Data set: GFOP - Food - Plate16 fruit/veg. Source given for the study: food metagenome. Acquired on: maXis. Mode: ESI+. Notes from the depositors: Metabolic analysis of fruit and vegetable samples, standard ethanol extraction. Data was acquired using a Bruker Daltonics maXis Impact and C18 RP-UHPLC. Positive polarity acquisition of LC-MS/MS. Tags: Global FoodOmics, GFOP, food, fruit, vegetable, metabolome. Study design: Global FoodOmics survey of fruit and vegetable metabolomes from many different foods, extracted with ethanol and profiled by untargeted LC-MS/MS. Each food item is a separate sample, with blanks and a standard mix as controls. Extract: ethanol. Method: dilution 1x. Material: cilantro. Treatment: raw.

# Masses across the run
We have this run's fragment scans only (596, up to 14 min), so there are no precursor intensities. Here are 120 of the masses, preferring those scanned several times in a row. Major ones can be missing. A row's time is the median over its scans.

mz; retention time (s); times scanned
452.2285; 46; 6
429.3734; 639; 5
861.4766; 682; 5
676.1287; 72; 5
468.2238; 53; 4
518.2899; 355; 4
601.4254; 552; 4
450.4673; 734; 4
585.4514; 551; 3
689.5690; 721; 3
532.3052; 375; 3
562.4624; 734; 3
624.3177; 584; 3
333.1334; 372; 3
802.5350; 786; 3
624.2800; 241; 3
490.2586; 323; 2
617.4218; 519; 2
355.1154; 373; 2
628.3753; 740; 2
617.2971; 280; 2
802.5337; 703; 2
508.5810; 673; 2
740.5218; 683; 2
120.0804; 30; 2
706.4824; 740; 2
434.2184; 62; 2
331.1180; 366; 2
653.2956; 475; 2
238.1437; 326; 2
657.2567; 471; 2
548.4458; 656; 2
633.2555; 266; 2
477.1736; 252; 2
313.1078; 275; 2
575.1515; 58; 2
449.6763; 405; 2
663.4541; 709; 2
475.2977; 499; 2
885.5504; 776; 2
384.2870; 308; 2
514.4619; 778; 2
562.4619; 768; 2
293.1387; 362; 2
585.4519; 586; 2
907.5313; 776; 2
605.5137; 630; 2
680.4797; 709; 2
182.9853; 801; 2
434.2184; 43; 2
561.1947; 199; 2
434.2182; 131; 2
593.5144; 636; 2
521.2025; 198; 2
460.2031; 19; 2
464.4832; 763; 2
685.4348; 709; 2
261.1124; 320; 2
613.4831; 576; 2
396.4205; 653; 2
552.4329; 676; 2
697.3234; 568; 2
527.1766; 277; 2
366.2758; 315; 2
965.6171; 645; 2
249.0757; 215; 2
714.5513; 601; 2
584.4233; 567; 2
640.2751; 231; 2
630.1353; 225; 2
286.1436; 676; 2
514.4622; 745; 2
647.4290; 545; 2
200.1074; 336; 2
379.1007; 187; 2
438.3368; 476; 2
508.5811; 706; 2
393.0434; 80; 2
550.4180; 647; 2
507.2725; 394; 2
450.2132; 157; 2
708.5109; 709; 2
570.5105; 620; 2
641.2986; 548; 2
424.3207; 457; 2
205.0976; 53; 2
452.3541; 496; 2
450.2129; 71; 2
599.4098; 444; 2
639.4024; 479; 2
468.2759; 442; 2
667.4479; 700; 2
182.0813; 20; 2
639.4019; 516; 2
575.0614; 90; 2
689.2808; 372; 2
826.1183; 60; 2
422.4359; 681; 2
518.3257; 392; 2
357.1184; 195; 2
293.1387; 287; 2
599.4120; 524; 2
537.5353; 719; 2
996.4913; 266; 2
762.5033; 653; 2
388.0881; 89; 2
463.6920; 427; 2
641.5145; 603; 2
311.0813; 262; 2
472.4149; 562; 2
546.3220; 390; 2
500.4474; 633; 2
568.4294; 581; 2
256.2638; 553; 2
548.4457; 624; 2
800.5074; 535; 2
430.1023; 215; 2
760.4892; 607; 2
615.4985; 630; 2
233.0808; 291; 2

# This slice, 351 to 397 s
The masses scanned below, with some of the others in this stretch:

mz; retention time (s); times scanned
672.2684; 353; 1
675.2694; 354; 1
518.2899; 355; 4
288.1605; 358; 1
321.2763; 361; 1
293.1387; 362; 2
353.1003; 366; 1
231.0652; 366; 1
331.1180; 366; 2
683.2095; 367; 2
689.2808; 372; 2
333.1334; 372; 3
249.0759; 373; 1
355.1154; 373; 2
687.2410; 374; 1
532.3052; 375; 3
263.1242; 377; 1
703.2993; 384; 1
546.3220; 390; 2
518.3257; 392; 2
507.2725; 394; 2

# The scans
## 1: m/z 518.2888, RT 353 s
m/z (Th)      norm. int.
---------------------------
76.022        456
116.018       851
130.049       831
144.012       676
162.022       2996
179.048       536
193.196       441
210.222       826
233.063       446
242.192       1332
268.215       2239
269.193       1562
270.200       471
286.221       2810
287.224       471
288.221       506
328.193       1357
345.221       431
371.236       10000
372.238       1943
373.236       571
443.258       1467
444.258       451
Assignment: [M+H]+ of C24H43N3O7S; a weak lead is CCCCCCCCCCCCCC(=O)NC(CCC(=O)NC(CS)C(=O)NCC(=O)O)C(=O)O or something close to it.
Chance of each structure for C24H43N3O7S [M+H]+: 0.10 CCCCCCCCCCCCCC(=O)NC(CCC(=O)NC(CS)C(=O)NCC(=O)O)C(=O)O; 0.90 none of these
Assigned peaks: 76.022 C2H6NS+; 130.049 C5H8NO3+; 144.012 C5H6NO2S+; 162.022 C5H8NO3S+; 179.048 C5H11N2O3S+; 210.222 C14H28N+; 233.063 C13H13O2S+; 242.192 C14H28NS+; 269.193 C16H29OS+; 328.193 C17H30NO3S+; 345.221 C17H33N2O3S+; 371.236 C19H35N2O3S+; 373.236 C23H33O4+; 443.258 C22H39N2O5S+

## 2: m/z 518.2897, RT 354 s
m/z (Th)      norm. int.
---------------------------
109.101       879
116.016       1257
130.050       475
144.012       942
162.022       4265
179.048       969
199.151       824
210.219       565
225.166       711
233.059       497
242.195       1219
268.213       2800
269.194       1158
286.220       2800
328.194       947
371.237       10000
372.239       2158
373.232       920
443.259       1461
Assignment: [M+H]+ of C24H43N3O7S; a weak lead is CCCCCCCCCCCCCC(=O)NC(CCC(=O)NC(CS)C(=O)NCC(=O)O)C(=O)O or something close to it.
Chance of each structure for C24H43N3O7S [M+H]+: 0.10 CCCCCCCCCCCCCC(=O)NC(CCC(=O)NC(CS)C(=O)NCC(=O)O)C(=O)O; 0.90 none of these
Assigned peaks: 109.101 C8H13+; 116.016 C4H6NOS+; 130.050 C5H8NO3+; 144.012 C5H6NO2S+; 162.022 C5H8NO3S+; 179.048 C5H11N2O3S+; 199.151 C12H23S+; 225.166 C14H25S+; 269.194 C16H29OS+; 286.220 C16H32NOS+; 328.194 C17H30NO3S+; 371.237 C19H35N2O3S+; 373.232 C18H33N2O6+

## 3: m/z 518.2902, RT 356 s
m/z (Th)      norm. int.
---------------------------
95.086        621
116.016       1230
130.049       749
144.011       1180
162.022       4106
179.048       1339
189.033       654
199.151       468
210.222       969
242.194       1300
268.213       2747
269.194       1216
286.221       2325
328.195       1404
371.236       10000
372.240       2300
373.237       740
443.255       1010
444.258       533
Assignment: [M+H]+ of C24H43N3O7S; a weak lead is CCCCCCCCCCCCCC(=O)NC(CCC(=O)NC(CS)C(=O)NCC(=O)O)C(=O)O or something close to it. Likely class: Carboxylic acids and derivatives.
Chance of each structure for C24H43N3O7S [M+H]+: 0.10 CCCCCCCCCCCCCC(=O)NC(CCC(=O)NC(CS)C(=O)NCC(=O)O)C(=O)O; 0.90 none of these
Assigned peaks: 95.086 C7H11+; 116.016 C4H6NOS+; 130.049 C5H8NO3+; 144.011 C5H6NO2S+; 162.022 C5H8NO3S+; 179.048 C5H11N2O3S+; 199.151 C12H23S+; 242.194 C14H28NS+; 371.236 C19H35N2O3S+; 443.255 C22H39N2O5S+

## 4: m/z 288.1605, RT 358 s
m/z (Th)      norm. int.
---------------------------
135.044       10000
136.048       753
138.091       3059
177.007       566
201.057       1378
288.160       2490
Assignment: Neutral formula C17H21NO3 ([M+H]+); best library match Piperanine, SMILES C1CCCN(C(=O)C=CCCc2ccc3c(c2)OCO3)C1.
Assigned peaks: 135.044 C8H7O2+ methylenedioxybenzyl or methoxybenzoyl; 138.091 C8H12NO+ from *C=CC(=O)N1CCCCC1; 288.160 C17H22NO3+ precursor

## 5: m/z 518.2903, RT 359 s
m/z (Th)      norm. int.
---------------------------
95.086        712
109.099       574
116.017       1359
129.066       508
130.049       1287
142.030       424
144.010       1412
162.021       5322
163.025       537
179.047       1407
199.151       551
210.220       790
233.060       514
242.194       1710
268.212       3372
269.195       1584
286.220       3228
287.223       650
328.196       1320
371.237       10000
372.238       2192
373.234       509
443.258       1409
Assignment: [M+H]+ of C24H43N3O7S; a weak lead is CCCCCCCCCCCCCC(=O)NC(CCC(=O)NC(CS)C(=O)NCC(=O)O)C(=O)O or something close to it. Likely class: Carboxylic acids and derivatives.
Chance of each structure for C24H43N3O7S [M+H]+: 0.10 CCCCCCCCCCCCCC(=O)NC(CCC(=O)NC(CS)C(=O)NCC(=O)O)C(=O)O; 0.90 none of these
Assigned peaks: 95.086 C7H11+; 116.017 C4H6NOS+; 129.066 C5H9N2O2+; 130.049 C5H8NO3+; 144.010 C5H6NO2S+; 162.021 C5H8NO3S+; 199.151 C12H23S+; 233.060 C16H9O2+; 286.220 C16H32NOS+; 371.237 C19H35N2O3S+; 373.234 C18H33N2O6+; 443.258 C22H39N2O5S+

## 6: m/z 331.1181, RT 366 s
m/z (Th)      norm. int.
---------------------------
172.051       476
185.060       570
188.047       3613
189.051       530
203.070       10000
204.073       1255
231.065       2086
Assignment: C18H19O6+; most likely C18H18O6 as [M+H]+. No structure assigned.
Assigned peaks: 185.060 C12H9O2+; 188.047 C11H8O3+•; 203.070 C12H11O3+; 231.065 C13H11O4+

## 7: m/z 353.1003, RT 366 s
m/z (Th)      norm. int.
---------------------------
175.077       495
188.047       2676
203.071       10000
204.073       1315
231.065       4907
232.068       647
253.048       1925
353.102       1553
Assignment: Comes out with scan 6, and together they fit one molecule, C18H18O6, as [M+H]+ there and [M+Na]+ here. That would make the ion C18H18NaO6+.

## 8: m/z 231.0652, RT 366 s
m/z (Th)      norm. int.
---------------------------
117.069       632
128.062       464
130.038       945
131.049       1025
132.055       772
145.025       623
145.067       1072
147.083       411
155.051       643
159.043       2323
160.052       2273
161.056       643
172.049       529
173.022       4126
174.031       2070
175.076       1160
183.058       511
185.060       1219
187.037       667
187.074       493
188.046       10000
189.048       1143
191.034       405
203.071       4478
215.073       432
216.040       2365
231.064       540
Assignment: Composition C13H11O4+; not identified further.
Assigned peaks: 117.069 C9H9+; 131.049 C9H7O+; 159.043 C10H7O2+; 160.052 C10H8O2+•; 174.031 C10H6O3+•; 185.060 C12H9O2+; 188.046 C11H8O3+•; 191.034 C10H7O4+; 216.040 C12H8O4+•; 231.064 C13H11O4+ precursor

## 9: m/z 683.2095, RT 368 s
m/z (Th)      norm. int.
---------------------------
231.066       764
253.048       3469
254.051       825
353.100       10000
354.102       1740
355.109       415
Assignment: Comes out with scan 6, and together they fit one molecule, C18H18O6, as [M+H]+ there and [2M+Na]+ here. So this ion is probably C36H36NaO12+.
Assigned peaks: 253.048 C15H9O4+

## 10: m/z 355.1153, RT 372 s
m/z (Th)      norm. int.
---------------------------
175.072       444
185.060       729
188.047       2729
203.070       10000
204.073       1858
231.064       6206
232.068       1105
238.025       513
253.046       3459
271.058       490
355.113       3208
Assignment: C18H20NaO6+; most likely C18H20O6 as [M+Na]+. No structure assigned.
Assigned peaks: 175.072 C9H12NaO2+; 188.047 C11H8O3+•; 203.070 C12H11O3+; 231.064 C13H11O4+; 253.046 C13H10NaO4+; 355.113 C18H20NaO6+ precursor

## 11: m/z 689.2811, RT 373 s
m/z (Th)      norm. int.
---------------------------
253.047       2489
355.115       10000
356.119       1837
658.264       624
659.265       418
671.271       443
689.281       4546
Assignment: Level 4: C35H35F3N8O4 | [M+H]+.
Assigned peaks: 659.265 C34H34F3N8O3+; 671.271 C35H34F3N8O3+; 689.281 C35H36F3N8O4+ precursor

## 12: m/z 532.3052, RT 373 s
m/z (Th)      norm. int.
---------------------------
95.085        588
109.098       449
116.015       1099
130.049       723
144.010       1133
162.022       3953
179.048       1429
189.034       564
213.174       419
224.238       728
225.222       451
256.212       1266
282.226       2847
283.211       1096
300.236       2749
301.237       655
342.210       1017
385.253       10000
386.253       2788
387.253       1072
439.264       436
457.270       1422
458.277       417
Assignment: C25H46N3O7S+; most likely C25H45N3O7S as [M+H]+. No structure assigned. Likely class: Carboxylic acids and derivatives.
Assigned peaks: 95.085 C7H11+; 130.049 C5H8NO3+; 162.022 C5H8NO3S+; 300.236 C17H34NOS+; 342.210 C18H32NO3S+; 385.253 C23H35N3S+•; 386.253 C20H36NO6+; 387.253 C24H35O4+

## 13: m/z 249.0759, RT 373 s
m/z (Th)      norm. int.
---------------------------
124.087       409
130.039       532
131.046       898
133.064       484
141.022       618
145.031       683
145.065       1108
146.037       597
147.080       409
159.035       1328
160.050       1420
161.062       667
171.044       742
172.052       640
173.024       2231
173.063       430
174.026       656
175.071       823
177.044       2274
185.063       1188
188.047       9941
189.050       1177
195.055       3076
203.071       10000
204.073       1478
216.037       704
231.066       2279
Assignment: Neutral losses: CH2O2 to 203.071. Fragments with one fitting formula: 130.039 C7H4N3+.

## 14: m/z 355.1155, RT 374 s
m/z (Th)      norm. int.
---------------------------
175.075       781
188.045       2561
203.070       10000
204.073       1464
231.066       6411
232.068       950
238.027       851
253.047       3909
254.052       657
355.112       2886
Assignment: C18H20NaO6+; most likely C18H20O6 as [M+Na]+. No structure assigned. This ion alone may not settle the call.
Assigned peaks: 175.075 C11H11O2+; 203.070 C12H11O3+; 253.047 C13H10NaO4+; 355.112 C18H20NaO6+ precursor

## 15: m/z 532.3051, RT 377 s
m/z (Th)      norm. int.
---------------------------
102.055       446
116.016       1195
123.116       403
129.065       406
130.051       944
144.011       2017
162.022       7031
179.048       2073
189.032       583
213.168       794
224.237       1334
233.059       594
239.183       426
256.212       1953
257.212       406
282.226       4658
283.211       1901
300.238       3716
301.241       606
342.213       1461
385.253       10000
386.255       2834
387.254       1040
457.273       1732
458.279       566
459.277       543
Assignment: C25H46N3O7S+; most likely C25H45N3O7S as [M+H]+. No structure assigned. Likely class: Carboxylic acids and derivatives.
Assigned peaks: 102.055 C4H8NO2+; 116.016 C4H6NOS+; 123.116 C9H15+; 129.065 C5H9N2O2+; 144.011 C5H6NO2S+; 162.022 C5H8NO3S+; 189.032 C6H9N2O3S+; 213.168 C13H25S+; 224.237 C15H30N+; 342.213 C17H30N2O5+•; 385.253 C23H35N3S+•; 457.273 C23H41N2O5S+

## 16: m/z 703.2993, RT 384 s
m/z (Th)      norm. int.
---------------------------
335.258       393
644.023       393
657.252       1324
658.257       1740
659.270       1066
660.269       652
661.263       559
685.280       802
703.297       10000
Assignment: Not annotated.

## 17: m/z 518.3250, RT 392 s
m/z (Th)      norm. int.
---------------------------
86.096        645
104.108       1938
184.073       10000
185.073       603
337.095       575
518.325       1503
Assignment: Level 3: LPC 18:3 | C26H48NO7P | [M+H]+.
Assigned peaks: 86.096 C5H12N+; 184.073 C5H15NO4P+; 518.325 C26H49NO7P+ precursor

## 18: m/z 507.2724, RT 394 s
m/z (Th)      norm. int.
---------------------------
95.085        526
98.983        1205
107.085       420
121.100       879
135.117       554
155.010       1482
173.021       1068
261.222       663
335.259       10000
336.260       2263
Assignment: Probably LPG 18:3, C24H43O9P, as [M+H]+.
Assigned peaks: 95.085 C7H11+; 98.983 H4O4P+; 107.085 C8H11+; 121.100 C9H13+; 155.010 C3H8O5P+; 173.021 C3H10O6P+; 335.259 C21H35O3+

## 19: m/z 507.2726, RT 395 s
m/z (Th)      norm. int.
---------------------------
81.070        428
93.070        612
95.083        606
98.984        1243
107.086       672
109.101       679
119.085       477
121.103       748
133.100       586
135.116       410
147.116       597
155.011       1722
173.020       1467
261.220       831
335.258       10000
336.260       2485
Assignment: Probably LPG 18:3, C24H43O9P, as [M+H]+.
Assigned peaks: 81.070 C6H9+; 93.070 C7H9+; 98.984 H4O4P+; 107.086 C8H11+; 109.101 C8H13+; 119.085 C9H11+; 135.116 C10H15+; 147.116 C11H15+; 155.011 C3H8O5P+; 173.020 C3H10O6P+; 261.220 C18H29O+; 335.258 C21H35O3+

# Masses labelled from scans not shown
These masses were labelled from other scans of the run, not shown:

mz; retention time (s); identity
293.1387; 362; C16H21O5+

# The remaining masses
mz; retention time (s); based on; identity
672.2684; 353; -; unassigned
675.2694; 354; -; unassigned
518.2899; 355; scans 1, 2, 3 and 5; tentatively CCCCCCCCCCCCCC(=O)NC(CCC(=O)NC(CS)C(=O)NCC(=O)O)C(=O)O or an isomer, C24H43N3O7S [M+H]+
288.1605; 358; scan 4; putatively Piperanine, C17H21NO3 [M+H]+
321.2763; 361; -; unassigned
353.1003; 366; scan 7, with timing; probably [M+Na]+ of the molecule that gives 331.1180 (C18H18O6)
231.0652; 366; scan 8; C13H11O4+
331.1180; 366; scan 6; probably C18H18O6 [M+H]+
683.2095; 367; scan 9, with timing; probably [2M+Na]+ of the molecule that gives 331.1180 (C18H18O6)
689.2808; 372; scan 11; probably C35H35F3N8O4 [M+H]+
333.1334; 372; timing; probably [M+H]+ of the molecule that gives 355.1154 (C18H20O6)
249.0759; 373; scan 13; unassigned
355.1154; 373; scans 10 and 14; probably C18H20O6 [M+Na]+
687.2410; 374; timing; probably [2M+Na]+ of the molecule that gives 355.1154 (C18H20O6)
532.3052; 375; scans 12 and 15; probably C25H45N3O7S [M+H]+
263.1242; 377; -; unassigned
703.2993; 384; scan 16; unassigned
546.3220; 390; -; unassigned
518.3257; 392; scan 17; LPC 18:3, C26H48NO7P [M+H]+
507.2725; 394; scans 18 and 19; likely LPG 18:3, C24H43O9P [M+H]+

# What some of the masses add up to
- At 366 s, 3 masses probably come from one molecule, C18H18O6: 331.1180 [M+H]+, 353.1003 [M+Na]+ and 683.2095 [2M+Na]+.
- At 373 s, 3 masses probably come from one molecule, C18H20O6: 355.1154 [M+Na]+, 333.1334 [M+H]+ and 687.2410 [2M+Na]+.